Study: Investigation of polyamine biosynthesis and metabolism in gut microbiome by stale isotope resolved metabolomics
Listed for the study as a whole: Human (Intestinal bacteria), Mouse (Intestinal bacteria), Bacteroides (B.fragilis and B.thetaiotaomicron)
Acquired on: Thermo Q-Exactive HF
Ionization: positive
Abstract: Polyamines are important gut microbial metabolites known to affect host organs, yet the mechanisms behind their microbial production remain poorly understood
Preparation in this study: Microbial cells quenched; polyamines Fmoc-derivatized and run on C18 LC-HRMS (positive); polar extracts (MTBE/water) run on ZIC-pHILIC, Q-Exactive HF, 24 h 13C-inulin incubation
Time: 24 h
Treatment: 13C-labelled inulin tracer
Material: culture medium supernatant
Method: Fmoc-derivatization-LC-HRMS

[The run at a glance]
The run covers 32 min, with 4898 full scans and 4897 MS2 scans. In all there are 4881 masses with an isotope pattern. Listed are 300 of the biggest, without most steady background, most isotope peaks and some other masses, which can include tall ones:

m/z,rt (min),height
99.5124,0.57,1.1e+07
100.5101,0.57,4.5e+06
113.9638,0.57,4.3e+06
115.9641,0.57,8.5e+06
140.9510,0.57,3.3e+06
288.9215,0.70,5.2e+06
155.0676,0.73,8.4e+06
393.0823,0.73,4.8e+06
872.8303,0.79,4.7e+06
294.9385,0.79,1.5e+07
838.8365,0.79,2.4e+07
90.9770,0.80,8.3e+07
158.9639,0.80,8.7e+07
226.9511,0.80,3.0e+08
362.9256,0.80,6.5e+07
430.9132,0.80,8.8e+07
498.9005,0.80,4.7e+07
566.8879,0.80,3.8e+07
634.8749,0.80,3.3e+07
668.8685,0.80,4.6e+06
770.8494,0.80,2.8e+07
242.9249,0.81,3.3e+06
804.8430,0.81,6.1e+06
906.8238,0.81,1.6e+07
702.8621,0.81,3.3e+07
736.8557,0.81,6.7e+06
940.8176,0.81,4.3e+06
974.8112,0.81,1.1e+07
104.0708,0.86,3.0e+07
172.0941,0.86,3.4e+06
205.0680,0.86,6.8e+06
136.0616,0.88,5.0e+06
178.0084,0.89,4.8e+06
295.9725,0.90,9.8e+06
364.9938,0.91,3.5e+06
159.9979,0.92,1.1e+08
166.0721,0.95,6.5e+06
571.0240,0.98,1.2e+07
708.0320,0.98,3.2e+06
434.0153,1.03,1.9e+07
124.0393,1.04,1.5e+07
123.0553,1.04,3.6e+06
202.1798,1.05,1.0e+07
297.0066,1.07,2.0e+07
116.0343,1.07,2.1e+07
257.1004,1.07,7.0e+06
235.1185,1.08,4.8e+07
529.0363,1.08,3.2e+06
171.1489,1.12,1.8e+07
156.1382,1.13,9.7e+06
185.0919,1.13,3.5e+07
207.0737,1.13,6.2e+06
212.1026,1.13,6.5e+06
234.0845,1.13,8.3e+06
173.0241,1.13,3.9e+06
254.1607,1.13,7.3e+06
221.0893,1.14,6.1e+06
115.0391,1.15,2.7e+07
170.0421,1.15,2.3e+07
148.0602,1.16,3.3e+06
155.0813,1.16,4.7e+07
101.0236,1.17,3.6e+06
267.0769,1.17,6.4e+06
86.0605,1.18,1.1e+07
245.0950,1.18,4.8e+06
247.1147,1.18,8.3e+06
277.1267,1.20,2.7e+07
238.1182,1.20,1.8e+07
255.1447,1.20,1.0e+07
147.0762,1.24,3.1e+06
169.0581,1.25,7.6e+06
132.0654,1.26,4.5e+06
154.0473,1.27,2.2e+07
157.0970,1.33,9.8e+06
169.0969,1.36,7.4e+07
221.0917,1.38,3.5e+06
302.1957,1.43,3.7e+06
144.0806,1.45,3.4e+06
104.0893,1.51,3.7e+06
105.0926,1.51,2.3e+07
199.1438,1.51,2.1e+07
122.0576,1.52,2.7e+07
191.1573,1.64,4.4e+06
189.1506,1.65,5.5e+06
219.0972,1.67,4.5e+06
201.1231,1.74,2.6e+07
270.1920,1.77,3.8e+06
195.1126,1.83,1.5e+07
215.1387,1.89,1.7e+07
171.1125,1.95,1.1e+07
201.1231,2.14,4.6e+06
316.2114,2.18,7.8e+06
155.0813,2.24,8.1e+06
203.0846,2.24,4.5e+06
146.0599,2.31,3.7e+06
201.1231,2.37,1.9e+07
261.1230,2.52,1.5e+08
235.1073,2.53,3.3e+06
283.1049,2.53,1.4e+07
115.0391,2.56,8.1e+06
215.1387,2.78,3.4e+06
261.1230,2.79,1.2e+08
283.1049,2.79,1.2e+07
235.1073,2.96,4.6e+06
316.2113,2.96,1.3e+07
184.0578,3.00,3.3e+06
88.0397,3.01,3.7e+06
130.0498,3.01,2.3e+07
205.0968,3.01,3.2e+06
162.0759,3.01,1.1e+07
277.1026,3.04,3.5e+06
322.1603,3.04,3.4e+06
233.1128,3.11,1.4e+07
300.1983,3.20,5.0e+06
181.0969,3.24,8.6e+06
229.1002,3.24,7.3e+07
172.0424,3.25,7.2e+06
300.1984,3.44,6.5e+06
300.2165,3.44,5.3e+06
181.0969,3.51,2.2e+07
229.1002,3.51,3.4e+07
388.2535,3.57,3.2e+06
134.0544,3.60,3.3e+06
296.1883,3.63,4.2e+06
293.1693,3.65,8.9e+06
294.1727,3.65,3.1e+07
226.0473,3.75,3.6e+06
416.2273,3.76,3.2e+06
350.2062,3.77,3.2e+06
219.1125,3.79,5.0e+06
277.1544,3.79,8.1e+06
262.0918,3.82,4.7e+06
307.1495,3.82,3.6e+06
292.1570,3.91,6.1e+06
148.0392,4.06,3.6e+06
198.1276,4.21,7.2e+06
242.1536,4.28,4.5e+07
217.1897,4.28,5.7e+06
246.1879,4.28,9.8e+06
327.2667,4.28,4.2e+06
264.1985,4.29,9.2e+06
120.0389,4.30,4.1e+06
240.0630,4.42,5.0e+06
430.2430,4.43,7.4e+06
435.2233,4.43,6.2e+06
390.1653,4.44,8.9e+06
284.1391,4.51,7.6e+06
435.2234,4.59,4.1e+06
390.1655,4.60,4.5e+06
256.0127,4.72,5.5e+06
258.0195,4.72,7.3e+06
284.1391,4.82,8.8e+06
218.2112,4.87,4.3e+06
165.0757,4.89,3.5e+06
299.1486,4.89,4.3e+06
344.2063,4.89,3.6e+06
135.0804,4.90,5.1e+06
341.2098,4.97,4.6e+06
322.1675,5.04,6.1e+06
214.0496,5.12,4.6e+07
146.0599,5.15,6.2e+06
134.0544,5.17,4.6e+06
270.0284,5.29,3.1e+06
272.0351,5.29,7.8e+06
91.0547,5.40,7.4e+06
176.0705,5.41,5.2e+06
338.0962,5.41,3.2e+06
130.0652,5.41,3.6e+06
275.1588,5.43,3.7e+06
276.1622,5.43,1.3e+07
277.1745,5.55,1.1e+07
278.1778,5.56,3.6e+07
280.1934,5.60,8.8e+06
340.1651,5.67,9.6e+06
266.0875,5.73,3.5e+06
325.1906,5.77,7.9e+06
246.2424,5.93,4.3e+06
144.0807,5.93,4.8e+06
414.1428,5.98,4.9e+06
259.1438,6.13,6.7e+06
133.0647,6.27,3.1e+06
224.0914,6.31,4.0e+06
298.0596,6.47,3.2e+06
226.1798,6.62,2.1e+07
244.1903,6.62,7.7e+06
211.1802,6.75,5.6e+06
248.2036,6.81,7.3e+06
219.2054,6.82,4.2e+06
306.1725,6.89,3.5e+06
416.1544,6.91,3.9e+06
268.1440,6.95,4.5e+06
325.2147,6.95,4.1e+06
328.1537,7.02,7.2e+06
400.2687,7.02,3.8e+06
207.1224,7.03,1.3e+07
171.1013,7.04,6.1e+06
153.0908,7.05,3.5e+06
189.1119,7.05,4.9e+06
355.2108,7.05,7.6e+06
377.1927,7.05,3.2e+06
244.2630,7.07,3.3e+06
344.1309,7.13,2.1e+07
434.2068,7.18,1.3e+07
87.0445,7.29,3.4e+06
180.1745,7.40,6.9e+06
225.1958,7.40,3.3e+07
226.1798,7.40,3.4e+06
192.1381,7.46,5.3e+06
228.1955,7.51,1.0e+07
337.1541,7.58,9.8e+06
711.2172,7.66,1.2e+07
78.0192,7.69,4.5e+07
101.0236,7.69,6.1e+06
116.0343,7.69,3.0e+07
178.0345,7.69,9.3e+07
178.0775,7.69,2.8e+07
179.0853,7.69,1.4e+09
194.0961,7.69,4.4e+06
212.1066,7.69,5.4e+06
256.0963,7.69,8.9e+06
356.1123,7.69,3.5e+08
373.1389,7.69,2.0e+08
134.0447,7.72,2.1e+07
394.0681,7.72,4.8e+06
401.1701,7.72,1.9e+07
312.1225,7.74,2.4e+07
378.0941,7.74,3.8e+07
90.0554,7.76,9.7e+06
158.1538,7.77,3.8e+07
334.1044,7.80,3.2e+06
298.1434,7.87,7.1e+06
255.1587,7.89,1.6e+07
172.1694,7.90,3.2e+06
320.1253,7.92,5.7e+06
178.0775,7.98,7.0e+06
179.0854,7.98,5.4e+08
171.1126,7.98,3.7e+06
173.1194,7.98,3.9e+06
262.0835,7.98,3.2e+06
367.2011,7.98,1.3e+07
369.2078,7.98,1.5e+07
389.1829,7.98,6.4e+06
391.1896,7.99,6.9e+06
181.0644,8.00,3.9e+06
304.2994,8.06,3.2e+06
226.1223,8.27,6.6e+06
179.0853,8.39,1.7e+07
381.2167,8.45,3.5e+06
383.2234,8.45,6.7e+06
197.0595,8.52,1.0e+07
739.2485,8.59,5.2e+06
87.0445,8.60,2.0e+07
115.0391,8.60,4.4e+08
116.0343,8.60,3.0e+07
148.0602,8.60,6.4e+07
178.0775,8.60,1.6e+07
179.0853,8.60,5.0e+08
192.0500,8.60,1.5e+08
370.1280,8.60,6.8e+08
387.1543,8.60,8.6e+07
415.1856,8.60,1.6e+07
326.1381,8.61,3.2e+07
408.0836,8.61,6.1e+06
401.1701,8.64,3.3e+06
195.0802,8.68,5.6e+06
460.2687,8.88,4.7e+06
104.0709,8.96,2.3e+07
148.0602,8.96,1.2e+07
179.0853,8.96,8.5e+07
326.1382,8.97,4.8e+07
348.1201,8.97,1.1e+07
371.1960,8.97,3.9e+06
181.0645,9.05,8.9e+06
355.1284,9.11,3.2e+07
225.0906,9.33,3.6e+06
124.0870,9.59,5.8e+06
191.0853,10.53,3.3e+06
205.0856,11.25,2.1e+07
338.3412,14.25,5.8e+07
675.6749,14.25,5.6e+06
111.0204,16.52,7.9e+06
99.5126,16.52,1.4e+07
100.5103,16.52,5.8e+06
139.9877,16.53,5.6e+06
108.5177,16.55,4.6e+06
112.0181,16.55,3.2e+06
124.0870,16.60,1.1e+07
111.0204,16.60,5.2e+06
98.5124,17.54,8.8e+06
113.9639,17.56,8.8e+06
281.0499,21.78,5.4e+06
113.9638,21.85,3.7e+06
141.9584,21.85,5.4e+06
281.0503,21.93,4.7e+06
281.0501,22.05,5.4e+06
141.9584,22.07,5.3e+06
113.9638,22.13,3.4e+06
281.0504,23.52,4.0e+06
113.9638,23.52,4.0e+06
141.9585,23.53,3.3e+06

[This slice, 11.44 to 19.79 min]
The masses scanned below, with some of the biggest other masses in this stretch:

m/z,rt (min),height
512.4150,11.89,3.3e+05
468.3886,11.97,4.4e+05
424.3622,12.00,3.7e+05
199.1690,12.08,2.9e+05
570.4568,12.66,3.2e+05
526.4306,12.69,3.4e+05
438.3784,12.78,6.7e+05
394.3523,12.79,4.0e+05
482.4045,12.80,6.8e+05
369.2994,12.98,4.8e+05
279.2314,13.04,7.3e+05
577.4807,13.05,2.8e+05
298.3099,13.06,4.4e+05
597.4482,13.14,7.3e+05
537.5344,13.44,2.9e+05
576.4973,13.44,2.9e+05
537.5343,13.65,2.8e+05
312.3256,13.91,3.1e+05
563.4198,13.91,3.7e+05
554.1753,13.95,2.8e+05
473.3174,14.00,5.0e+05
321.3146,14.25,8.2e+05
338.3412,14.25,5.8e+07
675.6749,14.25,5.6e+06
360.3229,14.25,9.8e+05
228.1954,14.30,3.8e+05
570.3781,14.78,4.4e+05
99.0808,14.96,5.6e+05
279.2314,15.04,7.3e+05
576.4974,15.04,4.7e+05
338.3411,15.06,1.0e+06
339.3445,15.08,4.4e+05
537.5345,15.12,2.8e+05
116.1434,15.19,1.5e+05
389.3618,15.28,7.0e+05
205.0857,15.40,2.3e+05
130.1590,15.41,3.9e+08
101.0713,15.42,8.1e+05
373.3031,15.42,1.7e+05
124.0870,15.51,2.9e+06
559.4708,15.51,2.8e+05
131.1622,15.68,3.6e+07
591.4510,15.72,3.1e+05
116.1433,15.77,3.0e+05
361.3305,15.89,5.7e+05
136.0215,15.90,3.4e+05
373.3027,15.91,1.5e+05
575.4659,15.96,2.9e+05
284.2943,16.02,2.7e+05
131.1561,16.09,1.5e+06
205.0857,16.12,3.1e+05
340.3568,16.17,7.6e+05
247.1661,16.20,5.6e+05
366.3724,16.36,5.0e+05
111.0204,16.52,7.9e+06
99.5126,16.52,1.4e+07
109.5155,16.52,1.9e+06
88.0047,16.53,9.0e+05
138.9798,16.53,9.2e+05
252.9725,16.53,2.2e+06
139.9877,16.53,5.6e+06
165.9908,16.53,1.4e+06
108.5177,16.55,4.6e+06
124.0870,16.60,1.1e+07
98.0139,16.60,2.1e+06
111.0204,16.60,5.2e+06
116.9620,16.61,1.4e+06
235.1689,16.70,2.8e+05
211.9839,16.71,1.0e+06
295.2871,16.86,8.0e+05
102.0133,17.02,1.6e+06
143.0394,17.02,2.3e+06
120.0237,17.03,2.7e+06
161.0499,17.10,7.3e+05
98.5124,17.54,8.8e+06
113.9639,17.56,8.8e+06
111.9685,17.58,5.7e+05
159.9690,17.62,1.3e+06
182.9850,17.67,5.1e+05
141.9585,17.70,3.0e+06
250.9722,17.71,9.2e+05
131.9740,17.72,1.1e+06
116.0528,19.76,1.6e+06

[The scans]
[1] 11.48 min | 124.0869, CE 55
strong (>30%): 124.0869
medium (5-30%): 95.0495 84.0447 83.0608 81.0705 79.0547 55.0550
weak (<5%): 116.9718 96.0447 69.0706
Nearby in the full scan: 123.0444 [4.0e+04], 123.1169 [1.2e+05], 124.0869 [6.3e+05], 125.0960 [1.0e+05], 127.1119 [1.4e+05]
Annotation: Composition C6H10N3+; not identified further.

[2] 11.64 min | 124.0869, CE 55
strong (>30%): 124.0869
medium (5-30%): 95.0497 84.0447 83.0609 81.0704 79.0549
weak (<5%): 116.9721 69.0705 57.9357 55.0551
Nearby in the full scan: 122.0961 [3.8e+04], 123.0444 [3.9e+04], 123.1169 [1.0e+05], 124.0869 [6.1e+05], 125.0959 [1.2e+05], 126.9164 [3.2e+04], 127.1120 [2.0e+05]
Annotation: Composition C6H10N3+; not identified further.

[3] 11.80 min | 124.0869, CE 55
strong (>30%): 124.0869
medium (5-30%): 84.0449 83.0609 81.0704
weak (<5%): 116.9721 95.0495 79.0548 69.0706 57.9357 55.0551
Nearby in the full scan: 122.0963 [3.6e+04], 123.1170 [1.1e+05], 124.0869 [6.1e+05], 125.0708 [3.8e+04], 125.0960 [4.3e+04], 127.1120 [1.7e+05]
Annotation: Composition C6H10N3+; not identified further.

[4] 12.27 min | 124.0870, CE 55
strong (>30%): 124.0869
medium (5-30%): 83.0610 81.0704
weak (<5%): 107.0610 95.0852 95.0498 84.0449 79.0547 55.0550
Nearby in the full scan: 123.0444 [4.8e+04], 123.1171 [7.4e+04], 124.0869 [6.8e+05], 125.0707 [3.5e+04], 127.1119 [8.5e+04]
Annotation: Composition C6H10N3+; not identified further. (p = 1.00). Class: Diazines.
Annotated peaks:
  55.0550: C4H7+
  83.0610: C4H7N2+
  107.0610: C6H7N2+
  124.0869: C6H10N3+ precursor

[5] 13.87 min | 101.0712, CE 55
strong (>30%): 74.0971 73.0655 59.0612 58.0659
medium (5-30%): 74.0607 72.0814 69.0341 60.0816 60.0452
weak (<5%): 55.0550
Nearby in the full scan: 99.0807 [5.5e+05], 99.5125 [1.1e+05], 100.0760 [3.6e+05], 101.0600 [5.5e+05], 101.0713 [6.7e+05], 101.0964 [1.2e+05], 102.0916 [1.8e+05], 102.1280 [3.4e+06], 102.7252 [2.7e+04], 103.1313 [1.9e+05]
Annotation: Ion formula probably C4H9N2O+. This spectrum alone may not be enough to confirm it. The spectrum may be mixed.

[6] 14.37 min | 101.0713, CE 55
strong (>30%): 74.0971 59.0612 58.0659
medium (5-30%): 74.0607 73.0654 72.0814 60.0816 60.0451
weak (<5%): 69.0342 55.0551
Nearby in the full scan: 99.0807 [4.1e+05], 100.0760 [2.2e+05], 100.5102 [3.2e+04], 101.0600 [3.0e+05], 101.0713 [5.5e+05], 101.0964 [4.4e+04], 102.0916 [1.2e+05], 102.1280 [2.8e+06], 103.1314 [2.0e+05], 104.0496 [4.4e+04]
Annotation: Losses from the precursor: C2H2O to 59.0612, HNCO to 58.0659.

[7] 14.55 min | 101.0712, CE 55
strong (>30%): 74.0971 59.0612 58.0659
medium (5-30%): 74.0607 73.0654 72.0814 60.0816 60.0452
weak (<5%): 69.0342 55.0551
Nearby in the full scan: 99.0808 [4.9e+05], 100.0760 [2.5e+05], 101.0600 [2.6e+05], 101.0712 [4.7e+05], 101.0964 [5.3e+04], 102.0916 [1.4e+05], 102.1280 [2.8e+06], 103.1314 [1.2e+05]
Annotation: Losses from the precursor: C2H2O to 59.0612, HNCO to 58.0659.

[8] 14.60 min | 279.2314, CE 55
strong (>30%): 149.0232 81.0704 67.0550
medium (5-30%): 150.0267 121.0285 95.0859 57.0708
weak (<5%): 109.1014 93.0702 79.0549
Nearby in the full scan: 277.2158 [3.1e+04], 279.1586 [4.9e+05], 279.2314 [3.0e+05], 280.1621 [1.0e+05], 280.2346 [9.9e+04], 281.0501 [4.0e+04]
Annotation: Composition C18H31O2+; not identified further. The spectrum may be mixed.

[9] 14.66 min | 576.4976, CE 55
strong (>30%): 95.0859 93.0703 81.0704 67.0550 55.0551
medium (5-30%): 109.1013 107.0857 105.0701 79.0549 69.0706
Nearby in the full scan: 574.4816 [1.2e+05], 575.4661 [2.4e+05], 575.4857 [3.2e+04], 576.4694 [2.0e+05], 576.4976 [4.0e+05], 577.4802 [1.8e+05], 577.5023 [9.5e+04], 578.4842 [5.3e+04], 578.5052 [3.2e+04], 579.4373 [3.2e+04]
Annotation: A weak lead: FA 36:5;O2, C36H62O4, [M+NH4]+. (p = 0.59).
Annotated peaks:
  55.0551: C4H7+
  67.0550: C5H7+
  69.0706: C5H9+
  79.0549: C6H7+
  81.0704: C6H9+
  93.0703: C7H9+
  95.0859: C7H11+
  105.0701: C8H9+
  107.0857: C8H11+
  109.1013: C8H13+

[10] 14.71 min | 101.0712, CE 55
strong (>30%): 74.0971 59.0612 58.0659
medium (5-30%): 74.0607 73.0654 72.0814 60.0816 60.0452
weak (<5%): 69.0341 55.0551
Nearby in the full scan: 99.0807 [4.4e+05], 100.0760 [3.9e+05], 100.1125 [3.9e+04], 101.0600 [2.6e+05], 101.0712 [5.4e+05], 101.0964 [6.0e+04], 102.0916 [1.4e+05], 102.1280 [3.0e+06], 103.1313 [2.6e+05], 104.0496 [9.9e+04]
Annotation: Losses from the precursor: C2H2O to 59.0612, HNCO to 58.0659.

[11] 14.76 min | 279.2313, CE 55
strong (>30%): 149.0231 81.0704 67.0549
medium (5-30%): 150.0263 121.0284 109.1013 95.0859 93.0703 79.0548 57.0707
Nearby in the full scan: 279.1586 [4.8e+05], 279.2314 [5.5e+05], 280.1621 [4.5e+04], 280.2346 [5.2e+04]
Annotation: Composition C18H31O2+; not identified further.

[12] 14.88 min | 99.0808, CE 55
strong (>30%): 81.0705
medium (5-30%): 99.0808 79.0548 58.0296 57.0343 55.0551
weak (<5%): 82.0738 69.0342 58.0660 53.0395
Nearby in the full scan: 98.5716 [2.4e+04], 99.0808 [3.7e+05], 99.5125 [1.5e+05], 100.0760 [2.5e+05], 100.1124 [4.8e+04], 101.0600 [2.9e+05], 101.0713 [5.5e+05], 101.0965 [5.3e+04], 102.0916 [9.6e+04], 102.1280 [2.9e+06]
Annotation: C6H11O+; most likely C6H10O as [M+H]+. No structure assigned. (p = 0.77).
Candidates for C6H10O [M+H]+, with the chance of each:
  Cyclohexanone, O=C1CCCCC1 (0.25)
  3-methylcyclopentanone, CC1CCC(=O)C1 (0.08)
  4-hexen-3-one, CC=CC(=O)CC (0.07)
  not listed (0.60)
Annotated peaks:
  55.0551: C4H7+
  57.0343: C3H5O+
  69.0342: C4H5O+
  81.0705: C6H9+
  99.0808: C6H11O+ precursor

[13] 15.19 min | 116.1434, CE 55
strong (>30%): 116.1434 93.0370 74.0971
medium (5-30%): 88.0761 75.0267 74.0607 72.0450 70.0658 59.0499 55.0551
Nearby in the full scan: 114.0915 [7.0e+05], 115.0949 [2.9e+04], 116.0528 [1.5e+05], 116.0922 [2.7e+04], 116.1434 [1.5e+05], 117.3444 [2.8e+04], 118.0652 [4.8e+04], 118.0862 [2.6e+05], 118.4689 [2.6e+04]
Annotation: C7H18N+; most likely C7H17N as [M+H]+. No structure assigned. The spectrum may be mixed.

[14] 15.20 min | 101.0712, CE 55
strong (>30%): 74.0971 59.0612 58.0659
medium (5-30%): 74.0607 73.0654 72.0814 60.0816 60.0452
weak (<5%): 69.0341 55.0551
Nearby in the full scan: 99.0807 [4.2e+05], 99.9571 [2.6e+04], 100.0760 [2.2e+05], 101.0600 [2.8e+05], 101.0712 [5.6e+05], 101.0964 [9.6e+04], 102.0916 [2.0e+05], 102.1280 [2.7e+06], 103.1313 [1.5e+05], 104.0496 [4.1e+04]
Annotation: Ion formula probably C4H9N2O+. This spectrum alone may not be enough to confirm it. (p = 0.74).
Candidates for C4H8N2O [M+H]+, with the chance of each:
  N-(1-aminoethylidene)acetamide, CC(=O)N=C(C)N (0.13)
  N-(methyliminomethyl)acetamide, CN=CNC(C)=O (0.03)
  not listed (0.84)
Annotated peaks:
  58.0659: C3H8N+
  59.0612: C2H7N2+
  60.0452: C2H6NO+
  74.0607: C3H8NO+

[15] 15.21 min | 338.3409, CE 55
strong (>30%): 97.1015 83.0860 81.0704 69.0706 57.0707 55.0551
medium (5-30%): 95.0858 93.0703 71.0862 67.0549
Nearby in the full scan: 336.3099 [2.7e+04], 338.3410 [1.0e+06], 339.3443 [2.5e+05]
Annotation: A weak lead: FA 22:1 amide, C22H43NO, [M+H]+. (p = 0.50).
Annotated peaks:
  55.0551: C4H7+
  57.0707: C4H9+
  67.0549: C5H7+
  69.0706: C5H9+
  71.0862: C5H11+
  81.0704: C6H9+
  83.0860: C6H11+
  93.0703: C7H9+
  95.0858: C7H11+
  97.1015: C7H13+

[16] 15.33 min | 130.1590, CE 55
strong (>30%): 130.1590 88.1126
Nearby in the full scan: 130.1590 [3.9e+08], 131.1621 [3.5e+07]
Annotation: Composition C8H20N+; not identified further. (p = 1.00). Class: Organonitrogen compounds.
Annotated peaks:
  88.1126: C5H14N+
  130.1590: C8H20N+ precursor

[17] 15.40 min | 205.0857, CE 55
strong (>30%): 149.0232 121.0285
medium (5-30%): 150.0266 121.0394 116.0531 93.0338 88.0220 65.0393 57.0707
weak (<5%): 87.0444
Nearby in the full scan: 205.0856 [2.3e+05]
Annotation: Likely Monobutyl phthalate, CCCCOC(=O)c1ccccc1C(=O)O or a close isomer (C12H14O4, [M+H-H2O]+). (p = 0.87). Class: Benzene and substituted derivatives.
Candidates for C12H14O4 [M+H-H2O]+, with the chance of each:
  Monobutyl phthalate, CCCCOC(=O)c1ccccc1C(=O)O (0.45)
  not listed (0.55)
Annotated peaks:
  57.0707: C4H9+
  65.0393: C5H5+
  87.0444: C4H7O2+
  93.0338: C6H5O+
  121.0285: C7H5O2+
  149.0232: C8H5O3+

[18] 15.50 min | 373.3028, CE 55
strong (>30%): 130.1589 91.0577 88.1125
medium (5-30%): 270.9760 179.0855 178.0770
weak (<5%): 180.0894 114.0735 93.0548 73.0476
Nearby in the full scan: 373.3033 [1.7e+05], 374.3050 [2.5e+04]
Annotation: By mass alone: 130.1589 C8H20N+, 88.1125 C5H14N+.

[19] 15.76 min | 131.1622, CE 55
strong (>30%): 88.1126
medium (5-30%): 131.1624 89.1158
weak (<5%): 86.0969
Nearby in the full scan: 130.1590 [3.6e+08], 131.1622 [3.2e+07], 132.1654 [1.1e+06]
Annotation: Composition C8H20N+; not identified further. (p = 0.98) Class: Organonitrogen compounds. What was isolated is the M+1 isotope of that ion.

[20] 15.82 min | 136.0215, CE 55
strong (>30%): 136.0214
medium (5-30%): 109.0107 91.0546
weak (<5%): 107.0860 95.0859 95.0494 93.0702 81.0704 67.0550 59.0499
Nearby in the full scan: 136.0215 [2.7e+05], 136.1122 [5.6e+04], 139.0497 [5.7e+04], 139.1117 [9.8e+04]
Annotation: Ion formula probably C7H6NS+.

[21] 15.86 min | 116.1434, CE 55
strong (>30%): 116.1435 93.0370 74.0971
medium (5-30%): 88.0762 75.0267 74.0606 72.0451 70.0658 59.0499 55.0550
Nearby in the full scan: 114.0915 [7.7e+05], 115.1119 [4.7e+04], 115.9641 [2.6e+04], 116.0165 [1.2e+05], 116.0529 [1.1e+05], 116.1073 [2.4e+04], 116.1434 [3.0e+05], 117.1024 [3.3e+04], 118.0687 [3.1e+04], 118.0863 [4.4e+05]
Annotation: C7H18N+; most likely C7H17N as [M+H]+. No structure assigned.

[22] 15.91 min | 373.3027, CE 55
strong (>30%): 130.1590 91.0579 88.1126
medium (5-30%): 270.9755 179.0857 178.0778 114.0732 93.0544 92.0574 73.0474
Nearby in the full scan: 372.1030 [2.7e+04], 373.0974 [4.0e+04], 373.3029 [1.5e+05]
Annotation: By mass alone: 130.1590 C8H20N+, 93.0544 C3H9O3+, 88.1126 C5H14N+.

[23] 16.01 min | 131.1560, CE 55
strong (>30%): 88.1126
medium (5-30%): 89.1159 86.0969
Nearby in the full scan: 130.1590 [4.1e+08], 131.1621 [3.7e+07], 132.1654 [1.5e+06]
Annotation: By mass alone: 88.1126 C5H14N+, 86.0969 C5H12N+. The spectrum may be mixed.

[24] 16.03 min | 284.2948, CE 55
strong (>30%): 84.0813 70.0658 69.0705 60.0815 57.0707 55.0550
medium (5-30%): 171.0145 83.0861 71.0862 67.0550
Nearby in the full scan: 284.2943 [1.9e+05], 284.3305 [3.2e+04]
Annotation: C18H38NO+; most likely C18H37NO as [M+H]+. No structure assigned. (p = 0.84).
Candidates for C18H37NO [M+H]+, with the chance of each:
  N-octadecylidenehydroxylamine, CCCCCCCCCCCCCCCCCC=NO (0.18)
  not listed (0.82)
Annotated peaks:
  55.0550: C4H7+
  57.0707: C4H9+
  60.0815: C3H10N+
  67.0550: C5H7+
  69.0705: C5H9+
  70.0658: C4H8N+
  71.0862: C5H11+
  83.0861: C6H11+
  84.0813: C5H10N+

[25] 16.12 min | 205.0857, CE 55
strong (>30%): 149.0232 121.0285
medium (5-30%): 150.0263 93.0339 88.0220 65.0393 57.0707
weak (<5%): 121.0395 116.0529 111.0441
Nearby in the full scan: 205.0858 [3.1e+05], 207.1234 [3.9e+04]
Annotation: Likely Monobutyl phthalate, CCCCOC(=O)c1ccccc1C(=O)O or a close isomer (C12H14O4, [M+H-H2O]+). (p = 0.87). Class: Benzene and substituted derivatives.
Candidates for C12H14O4 [M+H-H2O]+, with the chance of each:
  Monobutyl phthalate, CCCCOC(=O)c1ccccc1C(=O)O (0.45)
  not listed (0.55)
Annotated peaks:
  57.0707: C4H9+
  65.0393: C5H5+
  93.0339: C6H5O+
  111.0441: C6H7O2+
  121.0285: C7H5O2+
  149.0232: C8H5O3+

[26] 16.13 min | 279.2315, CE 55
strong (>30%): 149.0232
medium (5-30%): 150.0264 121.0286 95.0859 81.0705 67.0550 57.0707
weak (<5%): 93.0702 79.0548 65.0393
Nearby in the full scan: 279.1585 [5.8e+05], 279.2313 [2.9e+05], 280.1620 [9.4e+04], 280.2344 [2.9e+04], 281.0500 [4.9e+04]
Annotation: Composition C18H31O2+; not identified further. Some main peaks are unassigned, so the spectrum may be mixed. The spectrum may be mixed.

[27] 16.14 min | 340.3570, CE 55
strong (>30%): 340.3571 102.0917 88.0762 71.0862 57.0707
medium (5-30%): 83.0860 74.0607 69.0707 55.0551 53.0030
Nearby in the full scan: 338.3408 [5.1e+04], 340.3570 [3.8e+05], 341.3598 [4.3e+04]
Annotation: [M+H]+ of C22H45NO; a weak lead is Docosanamide, CCCCCCCCCCCCCCCCCCCCCC(N)=O or something close to it. (p = 0.64). Class: Fatty Acyls.
Annotated peaks:
  55.0551: C4H7+
  57.0707: C4H9+
  69.0707: C5H9+
  71.0862: C5H11+
  74.0607: C3H8NO+
  83.0860: C6H11+
  88.0762: C4H10NO+
  102.0917: C5H12NO+
  340.3571: C22H46NO+ precursor

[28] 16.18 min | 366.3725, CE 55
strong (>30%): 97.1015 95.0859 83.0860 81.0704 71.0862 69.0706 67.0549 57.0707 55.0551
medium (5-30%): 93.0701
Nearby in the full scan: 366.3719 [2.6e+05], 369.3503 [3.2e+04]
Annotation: C24H48NO+; most likely C24H47NO as [M+H]+. No structure assigned. (p = 0.87). Class: Fatty Acyls.
Annotated peaks:
  55.0551: C4H7+
  57.0707: C4H9+
  67.0549: C5H7+
  69.0706: C5H9+
  71.0862: C5H11+
  81.0704: C6H9+
  83.0860: C6H11+
  93.0701: C7H9+
  95.0859: C7H11+
  97.1015: C7H13+

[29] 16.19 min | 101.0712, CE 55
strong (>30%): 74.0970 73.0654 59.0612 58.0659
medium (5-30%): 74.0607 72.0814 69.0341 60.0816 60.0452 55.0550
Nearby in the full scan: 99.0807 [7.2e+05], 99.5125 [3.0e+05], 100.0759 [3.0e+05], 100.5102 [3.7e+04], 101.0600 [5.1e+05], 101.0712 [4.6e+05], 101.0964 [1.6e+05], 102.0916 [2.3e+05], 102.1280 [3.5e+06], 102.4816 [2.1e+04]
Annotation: Losses from the precursor: C2H2O to 59.0612, HNCO to 58.0659. The spectrum may be mixed.

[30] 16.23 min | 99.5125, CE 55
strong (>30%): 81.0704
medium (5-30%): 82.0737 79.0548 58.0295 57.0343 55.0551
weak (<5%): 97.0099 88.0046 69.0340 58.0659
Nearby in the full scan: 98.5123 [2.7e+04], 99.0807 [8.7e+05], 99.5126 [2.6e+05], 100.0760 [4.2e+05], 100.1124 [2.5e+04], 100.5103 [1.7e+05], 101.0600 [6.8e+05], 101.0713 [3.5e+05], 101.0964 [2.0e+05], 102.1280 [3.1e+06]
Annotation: Unknown. The spectrum may be mixed.

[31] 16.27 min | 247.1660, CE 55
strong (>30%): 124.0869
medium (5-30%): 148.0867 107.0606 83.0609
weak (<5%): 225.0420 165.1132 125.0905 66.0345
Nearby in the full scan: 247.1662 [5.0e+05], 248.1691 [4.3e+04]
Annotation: Ion formula probably C12H19N6+. (p = 0.74).
Annotated peaks:
  83.0609: C4H7N2+
  107.0606: C6H7N2+
  124.0869: C6H10N3+
  148.0867: C8H10N3+

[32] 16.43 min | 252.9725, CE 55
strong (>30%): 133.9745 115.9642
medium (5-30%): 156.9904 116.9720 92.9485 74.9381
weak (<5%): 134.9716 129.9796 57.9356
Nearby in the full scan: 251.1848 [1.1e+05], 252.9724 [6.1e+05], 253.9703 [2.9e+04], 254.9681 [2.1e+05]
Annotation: Reads as inorganic or metal-containing ion. (p = 0.80)

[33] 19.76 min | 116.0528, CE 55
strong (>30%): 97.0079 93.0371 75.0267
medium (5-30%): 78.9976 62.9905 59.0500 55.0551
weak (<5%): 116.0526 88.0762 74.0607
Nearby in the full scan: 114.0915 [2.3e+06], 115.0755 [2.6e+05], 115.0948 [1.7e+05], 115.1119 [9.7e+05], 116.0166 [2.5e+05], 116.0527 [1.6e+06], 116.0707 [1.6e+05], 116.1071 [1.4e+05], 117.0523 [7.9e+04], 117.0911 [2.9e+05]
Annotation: Ion formula probably C5H10NS+. Some main peaks are unassigned, so the spectrum may be mixed.

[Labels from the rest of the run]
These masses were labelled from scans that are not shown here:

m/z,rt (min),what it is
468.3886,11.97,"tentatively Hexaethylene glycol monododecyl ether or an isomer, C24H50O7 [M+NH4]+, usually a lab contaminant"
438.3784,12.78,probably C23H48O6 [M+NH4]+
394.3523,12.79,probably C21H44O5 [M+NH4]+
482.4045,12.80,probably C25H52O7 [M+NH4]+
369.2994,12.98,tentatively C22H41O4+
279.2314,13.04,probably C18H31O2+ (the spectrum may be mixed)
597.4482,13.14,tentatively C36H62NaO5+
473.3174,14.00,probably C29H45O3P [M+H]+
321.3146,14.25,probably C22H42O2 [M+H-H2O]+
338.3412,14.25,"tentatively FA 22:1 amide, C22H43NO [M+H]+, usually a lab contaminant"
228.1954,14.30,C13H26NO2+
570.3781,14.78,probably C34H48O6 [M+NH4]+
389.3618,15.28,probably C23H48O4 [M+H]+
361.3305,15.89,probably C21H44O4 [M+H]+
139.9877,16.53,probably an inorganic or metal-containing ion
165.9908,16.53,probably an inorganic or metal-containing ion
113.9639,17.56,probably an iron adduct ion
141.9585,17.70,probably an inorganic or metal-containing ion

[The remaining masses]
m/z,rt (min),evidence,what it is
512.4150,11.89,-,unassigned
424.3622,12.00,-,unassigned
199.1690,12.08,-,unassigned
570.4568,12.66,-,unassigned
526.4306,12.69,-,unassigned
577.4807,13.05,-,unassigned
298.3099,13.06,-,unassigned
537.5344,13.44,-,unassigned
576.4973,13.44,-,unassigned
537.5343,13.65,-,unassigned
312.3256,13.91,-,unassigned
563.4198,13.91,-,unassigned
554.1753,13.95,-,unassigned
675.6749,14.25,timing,"probably [2M+H]+ of the molecule that gives 338.3412 (tentatively FA 22:1 amide), usually a lab contaminant"
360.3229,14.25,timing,"probably [M+Na]+ of the molecule that gives 338.3412 (tentatively FA 22:1 amide), usually a lab contaminant"
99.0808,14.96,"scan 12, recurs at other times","probably C6H10O [M+H]+ (perhaps background, or a peak's tail)"
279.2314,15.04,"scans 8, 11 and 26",probably C18H31O2+ (the spectrum may be mixed)
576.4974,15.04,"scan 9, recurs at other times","tentatively FA 36:5;O2, C36H62O4 [M+NH4]+ (perhaps background, or a peak's tail)"
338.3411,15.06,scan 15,"tentatively FA 22:1 amide, C22H43NO [M+H]+, usually a lab contaminant"
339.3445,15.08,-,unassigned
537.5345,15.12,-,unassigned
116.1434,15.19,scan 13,probably C7H17N [M+H]+ (the spectrum may be mixed)
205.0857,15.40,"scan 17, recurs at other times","likely Monobutyl phthalate or an isomer, C12H14O4 [M+H-H2O]+, usually a lab contaminant (perhaps background, or a peak's tail)"
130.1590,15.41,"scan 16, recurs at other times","C8H20N+ (perhaps background, or a peak's tail)"
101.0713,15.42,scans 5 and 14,tentatively C4H9N2O+ (the spectrum may be mixed)
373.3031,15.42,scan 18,unassigned
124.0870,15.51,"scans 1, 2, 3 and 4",probably C6H10N3+
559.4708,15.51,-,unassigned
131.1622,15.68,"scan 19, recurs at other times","perhaps an isotope peak of C8H20N+ (perhaps background, or a peak's tail)"
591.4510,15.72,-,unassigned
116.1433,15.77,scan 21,probably C7H17N [M+H]+
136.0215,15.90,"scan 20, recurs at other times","tentatively C7H6NS+ (perhaps background, or a peak's tail)"
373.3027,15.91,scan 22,unassigned
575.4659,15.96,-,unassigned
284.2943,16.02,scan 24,probably C18H37NO [M+H]+
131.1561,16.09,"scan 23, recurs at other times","unassigned (perhaps background, or a peak's tail)"
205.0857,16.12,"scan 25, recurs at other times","likely Monobutyl phthalate or an isomer, C12H14O4 [M+H-H2O]+, usually a lab contaminant (perhaps background, or a peak's tail)"
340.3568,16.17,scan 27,"tentatively Docosanamide or an isomer, C22H45NO [M+H]+, usually a lab contaminant"
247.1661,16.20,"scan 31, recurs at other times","tentatively C12H19N6+ (perhaps background, or a peak's tail)"
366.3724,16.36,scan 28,probably C24H47NO [M+H]+
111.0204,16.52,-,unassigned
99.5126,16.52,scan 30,unassigned
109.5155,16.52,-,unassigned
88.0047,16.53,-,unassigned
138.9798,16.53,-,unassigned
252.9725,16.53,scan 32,probably an inorganic or metal-containing ion
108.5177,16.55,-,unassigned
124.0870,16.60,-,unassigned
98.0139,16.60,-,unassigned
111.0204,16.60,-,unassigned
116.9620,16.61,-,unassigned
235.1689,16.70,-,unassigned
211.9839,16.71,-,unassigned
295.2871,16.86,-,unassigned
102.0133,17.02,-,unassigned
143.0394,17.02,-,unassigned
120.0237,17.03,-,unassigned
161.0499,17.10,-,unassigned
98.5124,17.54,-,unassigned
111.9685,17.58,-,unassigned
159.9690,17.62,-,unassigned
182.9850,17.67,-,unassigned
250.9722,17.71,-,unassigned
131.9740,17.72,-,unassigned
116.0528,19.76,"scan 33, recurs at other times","tentatively C5H10NS+ (the spectrum may be mixed) (perhaps background, or a peak's tail)"

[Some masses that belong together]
- At 14.25 min, 3 masses probably come from one molecule, tentatively FA 22:1 amide (C22H43NO), usually a lab contaminant: 338.3412 [M+H]+, 360.3229 [M+Na]+ and 675.6749 [2M+H]+.